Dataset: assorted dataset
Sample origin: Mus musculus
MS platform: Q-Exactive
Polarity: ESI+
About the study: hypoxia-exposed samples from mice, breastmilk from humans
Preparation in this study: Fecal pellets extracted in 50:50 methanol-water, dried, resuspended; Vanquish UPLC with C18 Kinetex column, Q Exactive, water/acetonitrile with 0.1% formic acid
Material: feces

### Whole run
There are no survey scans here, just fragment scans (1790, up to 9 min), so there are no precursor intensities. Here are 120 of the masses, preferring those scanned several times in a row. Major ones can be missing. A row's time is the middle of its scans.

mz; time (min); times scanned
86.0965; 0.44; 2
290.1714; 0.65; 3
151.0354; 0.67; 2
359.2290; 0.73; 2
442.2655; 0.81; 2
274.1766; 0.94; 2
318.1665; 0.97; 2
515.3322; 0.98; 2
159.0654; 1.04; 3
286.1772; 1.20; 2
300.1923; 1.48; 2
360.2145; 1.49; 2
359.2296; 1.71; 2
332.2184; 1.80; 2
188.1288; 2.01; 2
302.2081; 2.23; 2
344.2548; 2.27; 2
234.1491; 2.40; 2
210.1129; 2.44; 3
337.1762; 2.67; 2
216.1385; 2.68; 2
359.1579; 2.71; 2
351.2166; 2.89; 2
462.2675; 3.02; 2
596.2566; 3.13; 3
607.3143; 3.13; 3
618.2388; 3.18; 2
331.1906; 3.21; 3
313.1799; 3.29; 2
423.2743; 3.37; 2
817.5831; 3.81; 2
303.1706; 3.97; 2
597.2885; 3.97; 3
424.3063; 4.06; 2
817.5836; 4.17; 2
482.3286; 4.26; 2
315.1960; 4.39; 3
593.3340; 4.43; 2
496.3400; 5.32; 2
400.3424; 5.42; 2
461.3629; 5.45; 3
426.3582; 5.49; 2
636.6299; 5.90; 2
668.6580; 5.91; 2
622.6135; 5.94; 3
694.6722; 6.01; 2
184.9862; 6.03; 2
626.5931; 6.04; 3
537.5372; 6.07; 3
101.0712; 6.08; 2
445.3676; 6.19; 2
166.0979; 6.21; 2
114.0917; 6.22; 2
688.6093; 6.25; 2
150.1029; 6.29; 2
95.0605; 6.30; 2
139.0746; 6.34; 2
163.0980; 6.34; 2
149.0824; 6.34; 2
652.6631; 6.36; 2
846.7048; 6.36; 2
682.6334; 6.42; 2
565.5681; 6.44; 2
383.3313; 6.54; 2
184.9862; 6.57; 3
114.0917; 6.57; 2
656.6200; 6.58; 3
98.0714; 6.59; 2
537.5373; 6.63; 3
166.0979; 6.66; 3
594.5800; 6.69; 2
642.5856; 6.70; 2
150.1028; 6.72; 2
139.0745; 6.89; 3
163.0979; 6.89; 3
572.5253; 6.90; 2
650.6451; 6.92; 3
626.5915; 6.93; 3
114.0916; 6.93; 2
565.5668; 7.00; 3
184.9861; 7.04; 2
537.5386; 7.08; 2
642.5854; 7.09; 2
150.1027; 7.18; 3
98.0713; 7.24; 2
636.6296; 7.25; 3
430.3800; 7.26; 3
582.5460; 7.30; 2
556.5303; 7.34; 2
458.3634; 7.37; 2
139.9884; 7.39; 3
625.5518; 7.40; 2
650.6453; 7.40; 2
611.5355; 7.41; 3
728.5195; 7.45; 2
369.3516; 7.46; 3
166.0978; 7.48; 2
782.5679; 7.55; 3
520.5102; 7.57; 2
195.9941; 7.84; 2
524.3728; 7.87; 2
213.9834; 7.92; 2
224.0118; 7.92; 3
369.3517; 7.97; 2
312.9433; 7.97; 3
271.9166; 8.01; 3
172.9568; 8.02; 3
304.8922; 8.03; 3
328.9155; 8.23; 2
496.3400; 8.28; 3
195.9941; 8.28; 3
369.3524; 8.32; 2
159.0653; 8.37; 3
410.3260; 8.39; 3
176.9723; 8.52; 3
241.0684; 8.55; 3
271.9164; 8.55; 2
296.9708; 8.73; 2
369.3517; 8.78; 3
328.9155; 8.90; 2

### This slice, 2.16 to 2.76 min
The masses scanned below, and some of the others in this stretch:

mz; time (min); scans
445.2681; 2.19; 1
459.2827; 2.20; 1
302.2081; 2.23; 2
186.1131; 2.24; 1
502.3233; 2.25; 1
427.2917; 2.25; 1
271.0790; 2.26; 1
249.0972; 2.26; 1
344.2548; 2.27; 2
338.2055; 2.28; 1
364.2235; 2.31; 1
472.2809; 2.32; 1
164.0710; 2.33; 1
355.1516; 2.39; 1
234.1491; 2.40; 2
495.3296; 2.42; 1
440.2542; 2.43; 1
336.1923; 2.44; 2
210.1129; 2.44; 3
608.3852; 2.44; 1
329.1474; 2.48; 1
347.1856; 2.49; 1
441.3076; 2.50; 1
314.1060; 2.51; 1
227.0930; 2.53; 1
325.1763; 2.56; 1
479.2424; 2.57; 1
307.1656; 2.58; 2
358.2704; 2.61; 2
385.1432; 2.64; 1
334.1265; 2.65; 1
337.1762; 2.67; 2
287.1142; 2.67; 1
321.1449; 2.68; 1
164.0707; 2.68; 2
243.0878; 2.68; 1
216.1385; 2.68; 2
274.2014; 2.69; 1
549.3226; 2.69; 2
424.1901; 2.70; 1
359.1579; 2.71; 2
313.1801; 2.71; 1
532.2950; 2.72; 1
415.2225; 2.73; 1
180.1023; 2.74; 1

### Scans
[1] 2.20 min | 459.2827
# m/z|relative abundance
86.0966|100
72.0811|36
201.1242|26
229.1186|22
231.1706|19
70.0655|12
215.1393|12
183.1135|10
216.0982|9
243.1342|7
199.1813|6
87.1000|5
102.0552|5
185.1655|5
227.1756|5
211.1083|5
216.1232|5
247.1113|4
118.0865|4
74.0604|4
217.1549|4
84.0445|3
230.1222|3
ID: The ion is C21H39N4O7+. Likely class: Polypeptides.
Annotated peaks: 243.1342 C11H19N2O4+; 231.1706 C11H23N2O3+; 229.1186 C10H17N2O4+; 227.1756 C12H23N2O2+; 216.1232 C10H18NO4+; 216.0982 C8H14N3O4+; 215.1393 C10H19N2O3+; 211.1083 C10H15N2O3+; 201.1242 C9H17N2O3+; 199.1813 C11H23N2O+; 185.1655 C10H21N2O+; 183.1135 C9H15N2O2+; 118.0865 C5H12NO2+; 102.0552 C4H8NO2+; 86.0966 C5H12N+; 72.0811 C4H10N+; 70.0655 C4H8N+

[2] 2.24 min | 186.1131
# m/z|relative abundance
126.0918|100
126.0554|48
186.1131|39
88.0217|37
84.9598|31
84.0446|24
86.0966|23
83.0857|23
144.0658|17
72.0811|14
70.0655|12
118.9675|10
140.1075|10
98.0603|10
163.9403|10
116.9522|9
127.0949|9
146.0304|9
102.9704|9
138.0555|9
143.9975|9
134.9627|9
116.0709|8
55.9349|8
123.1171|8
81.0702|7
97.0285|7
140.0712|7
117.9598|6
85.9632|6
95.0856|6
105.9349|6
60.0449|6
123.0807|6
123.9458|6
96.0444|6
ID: The ion is C9H16NO3+.
Annotated peaks: 186.1131 precursor; 144.0658 C6H10NO3+ (loss of C3H6); 140.1075 C8H14NO+ (loss of CH2O2); 140.0712 C7H10NO2+ (loss of C2H6O); 138.0555 C7H8NO2+; 126.0918 C7H12NO+ (loss of C2H4O2); 126.0554 C6H8NO2+ (loss of C3H8O); 123.0807 C8H11O+ (loss of CH5NO2); 116.0709 C5H10NO2+ (loss of C4H6O); 98.0603 C5H8NO+ (loss of C4H8O2); 97.0285 C5H5O2+ (loss of C4H11NO); 96.0444 C5H6NO+ (loss of C4H10O2); 95.0856 C7H11+ (loss of C2H5NO3); 86.0966 C5H12N+; 84.0446 C4H6NO+; 83.0857 C6H11+; 81.0702 C6H9+; 72.0811 C4H10N+; 70.0655 C4H8N+; 60.0449 C2H6NO+

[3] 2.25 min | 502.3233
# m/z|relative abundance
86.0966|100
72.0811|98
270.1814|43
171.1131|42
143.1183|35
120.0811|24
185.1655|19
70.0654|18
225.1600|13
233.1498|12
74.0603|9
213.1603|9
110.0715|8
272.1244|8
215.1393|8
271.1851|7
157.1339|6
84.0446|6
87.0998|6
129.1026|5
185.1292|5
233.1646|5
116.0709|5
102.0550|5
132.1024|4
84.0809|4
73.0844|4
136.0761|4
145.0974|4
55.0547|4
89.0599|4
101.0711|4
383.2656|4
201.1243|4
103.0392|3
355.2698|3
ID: Ion C23H44N5O7+, likely [M+H]+ of C23H43N5O7; structure open. Likely class: Carboxylic acids and derivatives.
Annotated peaks: 272.1244 C11H18N3O5+; 270.1814 C13H24N3O3+; 233.1646 C14H21N2O+; 233.1498 C10H21N2O4+; 225.1600 C12H21N2O2+; 215.1393 C10H19N2O3+; 213.1603 C11H21N2O2+; 185.1655 C10H21N2O+; 185.1292 C9H17N2O2+; 171.1131 C8H15N2O2+; 157.1339 C8H17N2O+; 143.1183 C7H15N2O+; 132.1024 C6H14NO2+; 129.1026 C6H13N2O+; 120.0811 C8H10N+; 116.0709 C5H10NO2+; 110.0715 C5H8N3+; 102.0550 C4H8NO2+; 86.0966 C5H12N+; 84.0809 C5H10N+; 84.0446 C4H6NO+; 74.0603 C3H8NO+; 72.0811 C4H10N+; 70.0654 C4H8N+

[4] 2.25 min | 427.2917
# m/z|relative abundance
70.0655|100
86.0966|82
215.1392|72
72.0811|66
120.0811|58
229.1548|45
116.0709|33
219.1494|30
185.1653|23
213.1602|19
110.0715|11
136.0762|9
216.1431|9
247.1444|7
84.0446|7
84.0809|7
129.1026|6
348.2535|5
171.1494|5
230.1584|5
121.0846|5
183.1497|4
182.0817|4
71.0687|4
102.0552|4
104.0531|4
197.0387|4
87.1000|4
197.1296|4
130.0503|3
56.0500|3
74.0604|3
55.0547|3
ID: Ion C21H39N4O5+, likely [M+H]+ of C21H38N4O5; structure open. Likely class: Polypeptides.
Annotated peaks: 229.1548 C11H21N2O3+; 219.1494 C13H19N2O+; 215.1392 C10H19N2O3+; 213.1602 C11H21N2O2+; 185.1653 C10H21N2O+; 183.1497 C10H19N2O+; 182.0817 C9H12NO3+; 171.1494 C9H19N2O+; 136.0762 C8H10NO+; 129.1026 C6H13N2O+; 120.0811 C8H10N+; 116.0709 C5H10NO2+; 110.0715 C5H8N3+; 102.0552 C4H8NO2+; 86.0966 C5H12N+; 84.0809 C5H10N+; 84.0446 C4H6NO+; 72.0811 C4H10N+; 70.0655 C4H8N+

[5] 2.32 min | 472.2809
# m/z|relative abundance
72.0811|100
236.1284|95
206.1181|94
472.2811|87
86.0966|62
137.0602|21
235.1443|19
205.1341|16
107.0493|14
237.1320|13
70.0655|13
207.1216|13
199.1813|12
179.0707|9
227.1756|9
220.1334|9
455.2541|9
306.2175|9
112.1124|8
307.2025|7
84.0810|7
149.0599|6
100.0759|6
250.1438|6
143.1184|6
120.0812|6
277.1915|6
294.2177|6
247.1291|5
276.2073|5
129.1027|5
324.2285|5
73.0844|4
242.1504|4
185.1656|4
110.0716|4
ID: Ion C26H38N3O5+, likely [M+H]+ of C26H37N3O5; structure open. Likely class: Phenols.
Ranked candidates for C26H37N3O5 [M+H]+: 0.12 COc1cc(CCC(=O)NCCCN(CCCCN)C(=O)CCc2ccc(O)cc2)ccc1O (in silico); 0.05 COc1cc(CCC(=O)N(CCCCN)CCCNC(=O)CCc2ccc(O)cc2)ccc1O (in silico); 0.83 something else
Annotated peaks: 472.2811 precursor; 455.2541 C26H35N2O5+ (loss of NH3); 324.2285 C17H30N3O3+; 307.2025 C17H27N2O3+; 306.2175 C17H28N3O2+; 294.2177 C16H28N3O2+; 277.1915 C16H25N2O2+; 276.2073 C16H26N3O+; 250.1438 C14H20NO3+; 247.1291 C10H19N2O5+; 242.1504 C11H20N3O3+; 236.1284 C13H18NO3+; 235.1443 C13H19N2O2+; 227.1756 C12H23N2O2+; 220.1334 C13H18NO2+; 206.1181 C12H16NO2+; 205.1341 C12H17N2O+; 199.1813 C11H23N2O+; 185.1656 C10H21N2O+; 179.0707 C10H11O3+; 149.0599 C9H9O2+; 143.1184 C7H15N2O+; 137.0602 C8H9O2+; 129.1027 C6H13N2O+; 120.0812 C8H10N+; 112.1124 C7H14N+; 107.0493 C7H7O+; 100.0759 C5H10NO+; 86.0966 C5H12N+; 84.0810 C5H10N+; 72.0811 C4H10N+; 70.0655 C4H8N+

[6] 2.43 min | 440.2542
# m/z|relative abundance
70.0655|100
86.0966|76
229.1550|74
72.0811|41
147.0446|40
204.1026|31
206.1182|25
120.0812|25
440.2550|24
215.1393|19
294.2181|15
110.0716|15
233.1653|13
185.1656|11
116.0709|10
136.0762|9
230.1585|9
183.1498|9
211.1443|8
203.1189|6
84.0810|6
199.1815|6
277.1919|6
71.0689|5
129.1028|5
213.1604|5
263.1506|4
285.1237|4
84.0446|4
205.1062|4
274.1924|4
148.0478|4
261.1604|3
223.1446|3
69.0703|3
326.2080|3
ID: Ion formula probably C25H34N3O4+.
Annotated peaks: 440.2550 precursor; 294.2181 C16H28N3O2+; 285.1237 C16H17N2O3+; 277.1919 C16H25N2O2+; 233.1653 C14H21N2O+; 229.1550 C11H21N2O3+; 215.1393 C10H19N2O3+; 213.1604 C11H21N2O2+; 211.1443 C11H19N2O2+; 206.1182 C12H16NO2+; 204.1026 C12H14NO2+; 203.1189 C12H15N2O+; 199.1815 C11H23N2O+; 185.1656 C10H21N2O+; 183.1498 C10H19N2O+; 147.0446 C9H7O2+; 136.0762 C8H10NO+; 129.1028 C6H13N2O+; 120.0812 C8H10N+; 116.0709 C5H10NO2+; 110.0716 C5H8N3+; 86.0966 C5H12N+; 84.0810 C5H10N+; 84.0446 C4H6NO+; 72.0811 C4H10N+; 70.0655 C4H8N+

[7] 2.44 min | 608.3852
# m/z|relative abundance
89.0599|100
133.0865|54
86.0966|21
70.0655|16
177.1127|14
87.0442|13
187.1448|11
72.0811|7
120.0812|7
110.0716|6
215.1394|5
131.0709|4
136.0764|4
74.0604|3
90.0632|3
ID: The ion is C26H58NO14+. Likely class: Organooxygen compounds.
Annotated peaks: 177.1127 C8H17O4+; 133.0865 C6H13O3+; 131.0709 C6H11O3+; 89.0599 C4H9O2+; 87.0442 C4H7O2+

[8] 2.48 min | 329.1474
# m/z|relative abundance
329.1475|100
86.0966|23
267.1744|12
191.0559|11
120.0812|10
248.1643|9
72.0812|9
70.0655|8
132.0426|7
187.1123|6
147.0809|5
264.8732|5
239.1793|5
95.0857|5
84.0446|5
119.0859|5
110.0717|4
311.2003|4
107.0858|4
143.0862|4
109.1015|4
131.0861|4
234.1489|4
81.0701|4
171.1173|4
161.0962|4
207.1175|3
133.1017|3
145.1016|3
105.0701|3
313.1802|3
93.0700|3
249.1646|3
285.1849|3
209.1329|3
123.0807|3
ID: The ion is C16H22N2NaO4+. Another ion of the same compound would help confirm this.
Annotated peaks: 329.1475 precursor; 248.1643 C15H22NO2+ (loss of CNNaO2); 234.1489 C14H20NO2+ (loss of C2H2NNaO2); 191.0559 C8H10NNaO3+•; 187.1123 C13H15O+; 171.1173 C13H15+; 161.0962 C11H13O+; 147.0809 C10H11O+; 145.1016 C11H13+; 143.0862 C11H11+; 133.1017 C10H13+; 132.0426 C6H7NNaO+; 131.0861 C10H11+; 123.0807 C8H11O+; 120.0812 C8H10N+; 119.0859 C9H11+; 109.1015 C8H13+; 107.0858 C8H11+; 105.0701 C8H9+; 95.0857 C7H11+; 93.0700 C7H9+; 86.0966 C5H12N+; 84.0446 C4H6NO+; 81.0701 C6H9+; 72.0812 C4H10N+; 70.0655 C4H8N+

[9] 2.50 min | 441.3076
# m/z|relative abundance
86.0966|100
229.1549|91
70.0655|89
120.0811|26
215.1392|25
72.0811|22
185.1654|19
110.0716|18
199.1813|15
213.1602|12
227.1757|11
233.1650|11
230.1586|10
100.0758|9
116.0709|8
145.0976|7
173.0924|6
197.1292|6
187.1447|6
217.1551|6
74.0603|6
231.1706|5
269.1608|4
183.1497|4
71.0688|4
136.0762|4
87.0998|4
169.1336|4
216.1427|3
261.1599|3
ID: Ion C22H41N4O5+, likely [M+H]+ of C22H40N4O5; structure open.
Annotated peaks: 269.1608 C12H21N4O3+; 233.1650 C14H21N2O+; 231.1706 C11H23N2O3+; 229.1549 C11H21N2O3+; 227.1757 C12H23N2O2+; 217.1551 C10H21N2O3+; 215.1392 C10H19N2O3+; 213.1602 C11H21N2O2+; 199.1813 C11H23N2O+; 197.1292 C10H17N2O2+; 187.1447 C9H19N2O2+; 185.1654 C10H21N2O+; 183.1497 C10H19N2O+; 173.0924 C7H13N2O3+; 169.1336 C9H17N2O+; 145.0976 C6H13N2O2+; 136.0762 C8H10NO+; 120.0811 C8H10N+; 116.0709 C5H10NO2+; 110.0716 C5H8N3+; 100.0758 C5H10NO+; 86.0966 C5H12N+; 74.0603 C3H8NO+; 72.0811 C4H10N+; 70.0655 C4H8N+

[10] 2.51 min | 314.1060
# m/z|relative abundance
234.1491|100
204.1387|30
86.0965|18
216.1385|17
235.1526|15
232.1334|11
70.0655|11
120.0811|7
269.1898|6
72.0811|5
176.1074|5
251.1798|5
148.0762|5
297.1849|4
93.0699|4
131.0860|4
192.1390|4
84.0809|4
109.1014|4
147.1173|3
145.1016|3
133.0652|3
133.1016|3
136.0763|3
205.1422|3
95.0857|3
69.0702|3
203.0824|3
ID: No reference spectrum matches. Formula candidates: C14H20NO5S+ 0.63. The first would be C14H19NO5S as [M+H]+. Under C14H20NO5S+: assigned ions: 234.1491 C14H20NO2+, 232.1334 C14H18NO2+, 216.1385 C14H18NO+, 204.1387 C13H18NO+, 176.1074 C11H14NO+, 148.0762 C9H10NO+, 120.0811 C8H10N+, 93.0699 C7H9+, 86.0965 C5H12N+, 72.0811 C4H10N+, 70.0655 C4H8N+. Mass differences fit SO3 to 234.1491.

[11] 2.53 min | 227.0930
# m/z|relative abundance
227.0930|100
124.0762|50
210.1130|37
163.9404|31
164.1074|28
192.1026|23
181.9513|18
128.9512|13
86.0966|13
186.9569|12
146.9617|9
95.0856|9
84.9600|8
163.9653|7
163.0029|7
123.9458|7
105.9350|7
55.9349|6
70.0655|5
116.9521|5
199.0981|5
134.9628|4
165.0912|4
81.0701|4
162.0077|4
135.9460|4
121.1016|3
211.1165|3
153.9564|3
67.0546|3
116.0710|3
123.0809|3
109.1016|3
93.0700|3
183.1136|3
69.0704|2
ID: Ion formula probably C12H11N4O+. This spectrum alone may not be enough to confirm it. Some main peaks are unassigned, so the spectrum may be mixed.

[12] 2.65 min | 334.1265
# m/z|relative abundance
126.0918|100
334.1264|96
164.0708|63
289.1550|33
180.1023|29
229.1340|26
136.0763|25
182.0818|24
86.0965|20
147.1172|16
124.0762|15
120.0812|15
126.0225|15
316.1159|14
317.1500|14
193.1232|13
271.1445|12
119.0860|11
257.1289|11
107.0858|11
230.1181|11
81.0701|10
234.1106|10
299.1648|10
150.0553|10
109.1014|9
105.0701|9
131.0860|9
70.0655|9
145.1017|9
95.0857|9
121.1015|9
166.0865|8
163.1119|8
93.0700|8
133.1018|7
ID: The ion is C15H21NNaO6+. Another ion of the same compound would help confirm this.
Annotated peaks: 334.1264 precursor; 316.1159 C15H19NNaO5+ (loss of H2O); 234.1106 C11H17NNaO3+; 230.1181 C14H16NO2+; 193.1232 C12H17O2+; 182.0818 C9H12NO3+; 180.1023 C10H14NO2+; 166.0865 C9H12NO2+; 164.0708 C9H10NO2+; 163.1119 C11H15O+; 150.0553 C8H8NO2+; 147.1172 C11H15+; 145.1017 C11H13+; 136.0763 C8H10NO+; 133.1018 C10H13+; 131.0860 C10H11+; 126.0918 C7H12NO+; 124.0762 C7H10NO+; 121.1015 C9H13+; 120.0812 C8H10N+; 119.0860 C9H11+; 109.1014 C8H13+; 107.0858 C8H11+; 105.0701 C8H9+; 95.0857 C7H11+; 93.0700 C7H9+; 86.0965 C5H12N+; 81.0701 C6H9+; 70.0655 C4H8N+

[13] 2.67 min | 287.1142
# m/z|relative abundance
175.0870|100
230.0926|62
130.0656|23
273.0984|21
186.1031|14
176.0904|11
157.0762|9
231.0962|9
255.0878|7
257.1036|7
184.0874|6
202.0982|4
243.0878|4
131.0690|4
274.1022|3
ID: Ion C14H15N4O3+, likely [M+H]+ of C14H14N4O3; structure open. Likely class: Pteridines and derivatives.
Ranked candidates for C14H14N4O3 [M+H]+: 0.32 10-(methoxymethyl)-7,8-dimethylbenzo[g]pteridine-2,4-dione, COCn1c2nc(=O)[nH]c(=O)c-2nc2cc(C)c(C)cc21; 0.08 10-(2-hydroxyethyl)-7,8-dimethylbenzo[g]pteridine-2,4-dione, Cc1cc2nc3c(=O)[nH]c(=O)nc-3n(CCO)c2cc1C; 0.04 COCn1c(=O)nc(O)c2nc3cc(C)c(C)cc3nc21 (in silico); 0.03 Cc1cc2c(cc1C)[n+]([O-])c1c(=O)n(C)c(=O)nc-1n2C; 0.53 something else
Annotated peaks: 273.0984 C13H13N4O3+ (loss of CH2); 257.1036 C13H13N4O2+ (loss of CH2O); 255.0878 C13H11N4O2+ (loss of CH4O); 230.0926 C12H12N3O2+ (loss of C2H3NO); 202.0982 C11H12N3O+ (loss of C3H3NO2); 186.1031 C11H12N3+; 184.0874 C11H10N3+; 175.0870 C10H11N2O+; 157.0762 C10H9N2+; 130.0656 C9H8N+

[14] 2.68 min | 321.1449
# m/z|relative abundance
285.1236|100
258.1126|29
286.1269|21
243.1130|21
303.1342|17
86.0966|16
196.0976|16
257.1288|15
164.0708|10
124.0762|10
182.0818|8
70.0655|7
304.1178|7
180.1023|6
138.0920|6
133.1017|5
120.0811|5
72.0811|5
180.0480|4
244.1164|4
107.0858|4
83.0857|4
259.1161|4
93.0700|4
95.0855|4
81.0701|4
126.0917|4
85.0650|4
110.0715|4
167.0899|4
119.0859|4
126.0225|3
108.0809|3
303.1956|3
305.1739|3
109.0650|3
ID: Ion C16H21N2O5+, likely [M+H]+ of C16H20N2O5; structure open.
Annotated peaks: 304.1178 C16H18NO5+ (loss of NH3); 303.1342 C16H19N2O4+ (loss of H2O); 285.1236 C16H17N2O3+ (loss of 2 H2O); 258.1126 C15H16NO3+ (loss of CH5NO2); 257.1288 C15H17N2O2+ (loss of CH2O2 + H2O); 243.1130 C14H15N2O2+ (loss of C2H6O3); 196.0976 C10H14NO3+; 182.0818 C9H12NO3+; 180.1023 C10H14NO2+; 164.0708 C9H10NO2+; 138.0920 C8H12NO+; 133.1017 C10H13+; 124.0762 C7H10NO+; 120.0811 C8H10N+; 107.0858 C8H11+; 86.0966 C5H12N+; 83.0857 C6H11+; 72.0811 C4H10N+; 70.0655 C4H8N+

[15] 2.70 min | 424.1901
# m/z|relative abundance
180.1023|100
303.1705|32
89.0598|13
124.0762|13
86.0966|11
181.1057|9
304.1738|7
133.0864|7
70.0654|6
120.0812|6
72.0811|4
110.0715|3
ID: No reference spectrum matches. Formula candidates: C20H30N3O5S+ 0.48. By mass alone: 133.0864 C6H13O3+, 124.0762 C7H10NO+, 120.0812 C8H10N+, 89.0598 C4H9O2+, 86.0966 C5H12N+, 70.0654 C4H8N+.

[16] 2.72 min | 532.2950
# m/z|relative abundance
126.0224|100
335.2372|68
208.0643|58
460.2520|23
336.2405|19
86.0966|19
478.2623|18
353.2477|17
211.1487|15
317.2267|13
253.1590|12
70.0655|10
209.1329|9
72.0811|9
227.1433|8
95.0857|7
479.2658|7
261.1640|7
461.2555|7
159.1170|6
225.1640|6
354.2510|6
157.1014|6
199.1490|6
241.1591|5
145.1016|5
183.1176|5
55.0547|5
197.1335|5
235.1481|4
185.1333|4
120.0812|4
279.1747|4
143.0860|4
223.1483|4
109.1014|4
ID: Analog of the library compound (CC(CCC(=O)NCCS(=O)(=O)O)C1CCC2C3C(O)CC4CC(=O)CCC4(C)C3CC(O)C12C); mass difference +18.0106, +H2O. That gives C26H46NO8S+. The link is tentative.
Annotated peaks: 478.2623 C26H40NO5S+ (loss of 3 H2O); 460.2520 C26H38NO4S+; 353.2477 C24H33O2+; 335.2372 C24H31O+; 317.2267 C24H29+; 279.1747 C20H23O+; 261.1640 C20H21+; 253.1590 C18H21O+; 241.1591 C17H21O+; 235.1481 C18H19+; 227.1433 C16H19O+; 225.1640 C17H21+; 223.1483 C17H19+; 211.1487 C16H19+; 209.1329 C16H17+; 208.0643 C7H14NO4S+; 199.1490 C15H19+; 197.1335 C15H17+; 185.1333 C14H17+; 183.1176 C14H15+; 159.1170 C12H15+; 157.1014 C12H13+; 145.1016 C11H13+; 126.0224 C2H8NO3S+

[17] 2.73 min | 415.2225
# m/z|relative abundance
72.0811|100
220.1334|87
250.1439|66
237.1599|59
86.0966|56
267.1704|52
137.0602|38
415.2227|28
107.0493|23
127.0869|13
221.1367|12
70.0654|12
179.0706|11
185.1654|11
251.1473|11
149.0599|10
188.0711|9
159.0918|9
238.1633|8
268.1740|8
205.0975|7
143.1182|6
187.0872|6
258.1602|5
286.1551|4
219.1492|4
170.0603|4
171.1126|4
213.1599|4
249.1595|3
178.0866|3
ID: Ion C23H31N2O5+, likely [M+H]+ of C23H30N2O5; structure open. Likely class: Phenols.
Ranked candidates for C23H30N2O5 [M+H]+: 0.21 COc1cc(CCC(=O)NCCCCNC(=O)CCc2ccc(O)cc2)ccc1O (in silico); 0.79 something else
Annotated peaks: 415.2227 precursor; 267.1704 C14H23N2O3+; 250.1439 C14H20NO3+; 237.1599 C13H21N2O2+; 220.1334 C13H18NO2+; 219.1492 C13H19N2O+; 205.0975 C11H13N2O2+; 188.0711 C11H10NO2+; 187.0872 C11H11N2O+; 185.1654 C10H21N2O+; 179.0706 C10H11O3+; 171.1126 C8H15N2O2+; 170.0603 C11H8NO+; 159.0918 C10H11N2+; 149.0599 C9H9O2+; 143.1182 C7H15N2O+; 137.0602 C8H9O2+; 127.0869 C6H11N2O+; 107.0493 C7H7O+; 86.0966 C5H12N+; 72.0811 C4H10N+; 70.0654 C4H8N+

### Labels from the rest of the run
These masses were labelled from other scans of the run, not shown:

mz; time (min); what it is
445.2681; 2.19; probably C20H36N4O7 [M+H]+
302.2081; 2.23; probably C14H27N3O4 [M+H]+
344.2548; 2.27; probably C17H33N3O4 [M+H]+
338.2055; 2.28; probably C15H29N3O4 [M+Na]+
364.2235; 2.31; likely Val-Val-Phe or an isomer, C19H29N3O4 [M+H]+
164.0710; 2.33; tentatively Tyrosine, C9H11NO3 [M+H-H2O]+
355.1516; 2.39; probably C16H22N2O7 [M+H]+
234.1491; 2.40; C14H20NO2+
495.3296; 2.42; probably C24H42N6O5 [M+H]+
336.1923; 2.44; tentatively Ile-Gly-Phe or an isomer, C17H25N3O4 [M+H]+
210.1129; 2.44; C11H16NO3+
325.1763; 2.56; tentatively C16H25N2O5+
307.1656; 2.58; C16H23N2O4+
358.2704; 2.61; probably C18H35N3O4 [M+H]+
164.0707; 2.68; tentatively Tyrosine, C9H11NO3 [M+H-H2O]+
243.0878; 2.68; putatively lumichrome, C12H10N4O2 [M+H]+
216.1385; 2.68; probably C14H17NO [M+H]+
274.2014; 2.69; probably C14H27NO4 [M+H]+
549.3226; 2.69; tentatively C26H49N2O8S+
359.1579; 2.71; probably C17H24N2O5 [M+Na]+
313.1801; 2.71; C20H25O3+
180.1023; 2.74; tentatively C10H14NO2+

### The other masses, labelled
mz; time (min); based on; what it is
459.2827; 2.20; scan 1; C21H39N4O7+
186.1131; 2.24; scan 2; C9H16NO3+
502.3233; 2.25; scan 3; probably C23H43N5O7 [M+H]+
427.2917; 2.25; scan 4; probably C21H38N4O5 [M+H]+
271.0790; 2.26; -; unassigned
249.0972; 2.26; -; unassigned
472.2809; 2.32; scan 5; probably C26H37N3O5 [M+H]+
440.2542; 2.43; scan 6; tentatively C25H34N3O4+
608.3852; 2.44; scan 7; C26H58NO14+
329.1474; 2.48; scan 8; probably C16H22N2NaO4+
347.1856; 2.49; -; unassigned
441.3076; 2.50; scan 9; probably C22H40N4O5 [M+H]+
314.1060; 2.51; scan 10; unassigned
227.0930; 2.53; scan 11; tentatively C12H11N4O+ (the spectrum may be mixed)
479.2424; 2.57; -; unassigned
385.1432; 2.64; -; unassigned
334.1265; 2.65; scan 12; probably C15H21NNaO6+
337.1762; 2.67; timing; probably [M+H]+ of the molecule that gives 359.1579 (C17H24N2O5)
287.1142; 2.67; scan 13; probably C14H14N4O3 [M+H]+
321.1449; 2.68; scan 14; probably C16H20N2O5 [M+H]+
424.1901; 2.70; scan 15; unassigned
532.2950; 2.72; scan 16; C26H46NO8S+
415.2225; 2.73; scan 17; probably C23H30N2O5 [M+H]+

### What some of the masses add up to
- At 2.71 min, 2 masses probably come from one molecule, C17H24N2O5: 359.1579 [M+Na]+ and 337.1762 [M+H]+.